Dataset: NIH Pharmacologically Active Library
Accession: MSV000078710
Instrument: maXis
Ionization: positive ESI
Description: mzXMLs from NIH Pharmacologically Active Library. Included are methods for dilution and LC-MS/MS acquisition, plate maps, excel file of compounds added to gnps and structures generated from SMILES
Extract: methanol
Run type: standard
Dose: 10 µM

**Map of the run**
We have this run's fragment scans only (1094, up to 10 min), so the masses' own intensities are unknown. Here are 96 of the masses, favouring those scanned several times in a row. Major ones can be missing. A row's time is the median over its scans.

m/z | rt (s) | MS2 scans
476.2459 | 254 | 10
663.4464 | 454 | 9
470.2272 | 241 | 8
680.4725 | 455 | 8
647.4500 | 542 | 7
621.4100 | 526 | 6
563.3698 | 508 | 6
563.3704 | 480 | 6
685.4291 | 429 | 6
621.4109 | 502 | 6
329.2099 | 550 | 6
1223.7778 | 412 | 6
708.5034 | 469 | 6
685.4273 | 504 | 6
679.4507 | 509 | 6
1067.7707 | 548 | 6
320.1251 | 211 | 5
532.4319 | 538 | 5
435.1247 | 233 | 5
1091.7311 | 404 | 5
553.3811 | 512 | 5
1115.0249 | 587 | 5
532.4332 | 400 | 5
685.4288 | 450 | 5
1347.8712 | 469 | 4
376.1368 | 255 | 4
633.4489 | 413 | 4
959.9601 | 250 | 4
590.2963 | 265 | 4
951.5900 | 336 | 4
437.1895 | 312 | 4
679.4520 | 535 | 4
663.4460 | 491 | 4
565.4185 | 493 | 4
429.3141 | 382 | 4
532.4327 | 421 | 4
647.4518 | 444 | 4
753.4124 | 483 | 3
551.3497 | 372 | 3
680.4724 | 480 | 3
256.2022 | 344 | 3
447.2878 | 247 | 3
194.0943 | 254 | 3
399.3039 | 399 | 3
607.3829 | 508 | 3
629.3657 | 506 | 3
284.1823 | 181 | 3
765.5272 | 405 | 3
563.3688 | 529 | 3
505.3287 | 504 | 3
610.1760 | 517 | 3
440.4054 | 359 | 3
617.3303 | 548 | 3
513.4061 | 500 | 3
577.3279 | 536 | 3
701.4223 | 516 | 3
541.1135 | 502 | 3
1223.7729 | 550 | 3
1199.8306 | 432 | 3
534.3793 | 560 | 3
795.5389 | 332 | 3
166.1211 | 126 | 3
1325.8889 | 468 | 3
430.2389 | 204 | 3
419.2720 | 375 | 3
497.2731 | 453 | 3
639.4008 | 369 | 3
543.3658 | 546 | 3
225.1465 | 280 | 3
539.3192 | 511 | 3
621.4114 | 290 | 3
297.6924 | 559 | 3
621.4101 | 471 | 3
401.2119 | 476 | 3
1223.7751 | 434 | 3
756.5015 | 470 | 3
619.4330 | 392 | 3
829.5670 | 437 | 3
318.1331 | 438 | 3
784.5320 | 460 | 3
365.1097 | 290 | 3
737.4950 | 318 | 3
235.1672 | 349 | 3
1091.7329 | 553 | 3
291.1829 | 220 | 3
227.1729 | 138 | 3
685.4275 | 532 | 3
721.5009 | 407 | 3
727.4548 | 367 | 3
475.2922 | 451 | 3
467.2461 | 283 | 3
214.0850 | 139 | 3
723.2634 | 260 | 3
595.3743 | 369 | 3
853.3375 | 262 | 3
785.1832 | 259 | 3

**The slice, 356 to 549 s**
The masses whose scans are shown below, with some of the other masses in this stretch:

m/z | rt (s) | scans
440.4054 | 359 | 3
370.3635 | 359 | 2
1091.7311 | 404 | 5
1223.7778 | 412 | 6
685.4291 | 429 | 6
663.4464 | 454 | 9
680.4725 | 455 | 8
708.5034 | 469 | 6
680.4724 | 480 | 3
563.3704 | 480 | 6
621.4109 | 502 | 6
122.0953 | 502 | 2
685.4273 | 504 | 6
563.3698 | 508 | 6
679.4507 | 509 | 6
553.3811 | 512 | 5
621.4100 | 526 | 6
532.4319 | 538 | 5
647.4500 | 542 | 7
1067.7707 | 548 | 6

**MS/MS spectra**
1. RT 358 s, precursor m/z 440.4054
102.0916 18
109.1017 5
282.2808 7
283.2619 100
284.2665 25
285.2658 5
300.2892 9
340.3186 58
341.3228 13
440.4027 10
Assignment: Ion C27H54NO3+, likely [M+H]+ of C27H53NO3; structure open. Class: Fatty Acyls.
Ranked candidates for C27H53NO3 [M+H]+: 0.21 CCCCCCCCCCCCCCCC(=O)OCCN1C(C)(C)CC(O)CC1(C)C (in silico) | 0.79 none of these
Annotated peaks: 102.0916 C5H12NO+ | 109.1017 C8H13+ | 282.2808 C18H36NO+ | 283.2619 C18H35O2+ | 300.2892 C18H38NO2+ | 340.3186 C21H42NO2+

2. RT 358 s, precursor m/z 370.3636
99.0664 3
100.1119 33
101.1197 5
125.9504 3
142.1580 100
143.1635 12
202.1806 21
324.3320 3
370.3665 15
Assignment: Ion C23H48NO2+, likely [M+H]+ of C23H47NO2; structure open.
Ranked candidates for C23H47NO2 [M+H]+: 0.15 CCCCCCCCCCCCOC(=O)CCN(CCCC)CCCC (in silico) | 0.85 none of these
Annotated peaks: 100.1119 C6H14N+ | 142.1580 C9H20N+ | 202.1806 C11H24NO2+ | 370.3665 C23H48NO2+ precursor

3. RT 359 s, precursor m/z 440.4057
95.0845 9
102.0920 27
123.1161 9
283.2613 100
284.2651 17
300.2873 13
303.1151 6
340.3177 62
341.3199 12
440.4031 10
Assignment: Ion C27H54NO3+, likely [M+H]+ of C27H53NO3; structure open. Class: Fatty Acyls.
Ranked candidates for C27H53NO3 [M+H]+: 0.21 CCCCCCCCCCCCCCCC(=O)OCCN1C(C)(C)CC(O)CC1(C)C (in silico) | 0.79 none of these
Annotated peaks: 95.0845 C7H11+ | 102.0920 C5H12NO+ | 123.1161 C9H15+ | 283.2613 C18H35O2+ | 300.2873 C18H38NO2+ | 340.3177 C21H42NO2+

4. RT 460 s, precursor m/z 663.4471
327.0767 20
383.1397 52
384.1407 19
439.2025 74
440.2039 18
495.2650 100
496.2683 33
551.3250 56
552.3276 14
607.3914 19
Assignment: Likely Tris(2,4-di-tert-butylphenyl)phosphate, CC(C)(C)c1ccc(OP(=O)(Oc2ccc(C(C)(C)C)cc2C(C)(C)C)Oc2ccc(C(C)(C)C)cc2C(C)(C)C)c(C(C)(C)C)c1 (C42H63O4P, [M+H]+).
Ranked candidates for C42H63O4P [M+H]+: 0.82 Tris(2,4-di-tert-butylphenyl)phosphate, CC(C)(C)c1ccc(OP(=O)(Oc2ccc(C(C)(C)C)cc2C(C)(C)C)Oc2ccc(C(C)(C)C)cc2C(C)(C)C)c(C(C)(C)C)c1 | 0.18 none of these
Annotated peaks: 383.1397 C22H24O4P+ | 439.2025 C26H32O4P+ | 495.2650 C30H40O4P+ | 551.3250 C34H48O4P+ | 607.3914 C38H56O4P+ loss of C4H8

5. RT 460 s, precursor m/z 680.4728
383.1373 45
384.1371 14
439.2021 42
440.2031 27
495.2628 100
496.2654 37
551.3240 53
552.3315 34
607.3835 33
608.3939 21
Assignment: Comes out with scan 4, and together they fit one molecule, C42H63O4P, as [M+H]+ there and [M+NH4]+ here. The ion is then C42H67NO4P+.
Annotated peaks: 383.1373 C22H24O4P+ | 384.1371 C21H23NO4P+ | 439.2021 C26H32O4P+ | 495.2628 C30H40O4P+ | 551.3240 C34H48O4P+ | 607.3835 C38H56O4P+ loss of C4H11N

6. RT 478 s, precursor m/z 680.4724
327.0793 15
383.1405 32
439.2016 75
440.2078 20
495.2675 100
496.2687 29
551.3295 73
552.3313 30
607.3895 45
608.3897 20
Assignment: The ion is C42H67NO4P+. Class: Organic phosphoric acids and derivatives.
Annotated peaks: 383.1405 C22H24O4P+ | 439.2016 C26H32O4P+ | 495.2675 C30H40O4P+ | 551.3295 C34H48O4P+ | 607.3895 C38H56O4P+ loss of C4H11N | 608.3897 C37H55NO4P+ loss of C5H12

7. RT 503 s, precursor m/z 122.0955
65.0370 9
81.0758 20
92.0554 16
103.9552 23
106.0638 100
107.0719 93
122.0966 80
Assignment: Ion C8H12N+, likely [M+H]+ of C8H11N; structure open.
Ranked candidates for C8H11N [M+H]+: 0.35 N,N-Dimethylaniline, CN(C)c1ccccc1 | 0.11 2,4,6-Trimethylpyridine, Cc1cc(C)nc(C)c1 | 0.54 none of these
Annotated peaks: 65.0370 C5H5+ loss of C3H7N | 106.0638 C7H8N+ loss of CH4 | 122.0966 C8H12N+ precursor

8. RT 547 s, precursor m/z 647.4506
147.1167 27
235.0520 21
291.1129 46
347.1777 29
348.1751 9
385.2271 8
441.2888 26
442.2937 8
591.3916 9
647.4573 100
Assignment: Ion C42H64O3P+, likely [M+H]+ of C42H63O3P; structure open.
Ranked candidates for C42H63O3P [M+H]+: 0.27 Irgafos 168, CC(C)(C)c1ccc(OP(Oc2ccc(C(C)(C)C)cc2C(C)(C)C)Oc2ccc(C(C)(C)C)cc2C(C)(C)C)c(C(C)(C)C)c1 | 0.06 tris(3,5-ditert-butylphenyl) phosphite, CC(C)(C)c1cc(OP(Oc2cc(C(C)(C)C)cc(C(C)(C)C)c2)Oc2cc(C(C)(C)C)cc(C(C)(C)C)c2)cc(C(C)(C)C)c1 | 0.67 none of these
Annotated peaks: 147.1167 C11H15+ | 591.3916 C38H56O3P+ loss of C4H8 | 647.4573 C42H64O3P+ precursor

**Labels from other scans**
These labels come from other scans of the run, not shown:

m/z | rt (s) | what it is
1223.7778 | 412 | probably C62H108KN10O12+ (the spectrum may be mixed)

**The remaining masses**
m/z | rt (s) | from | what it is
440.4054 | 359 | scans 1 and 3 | probably C27H53NO3 [M+H]+
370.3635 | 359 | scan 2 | probably C23H47NO2 [M+H]+
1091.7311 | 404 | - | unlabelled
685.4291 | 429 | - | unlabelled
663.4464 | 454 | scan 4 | likely Tris(2,4-di-tert-butylphenyl)phosphate, C42H63O4P [M+H]+, usually a lab contaminant
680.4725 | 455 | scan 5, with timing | probably [M+NH4]+ of the molecule that gives 663.4464 (likely Tris(2,4-di-tert-butylphenyl)phosphate), usually a lab contaminant
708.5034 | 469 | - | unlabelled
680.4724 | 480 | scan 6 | C42H67NO4P+
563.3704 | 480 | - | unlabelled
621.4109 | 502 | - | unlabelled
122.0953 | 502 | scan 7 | probably C8H11N [M+H]+
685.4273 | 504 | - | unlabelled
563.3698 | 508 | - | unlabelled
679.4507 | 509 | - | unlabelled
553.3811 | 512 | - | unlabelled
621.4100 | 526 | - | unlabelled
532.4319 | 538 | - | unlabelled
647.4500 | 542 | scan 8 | probably C42H63O3P [M+H]+
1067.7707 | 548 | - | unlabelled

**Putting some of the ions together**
- At 454 s, 2 masses probably come from one molecule, likely Tris(2,4-di-tert-butylphenyl)phosphate (C42H63O4P), usually a lab contaminant: 663.4464 [M+H]+ and 680.4725 [M+NH4]+.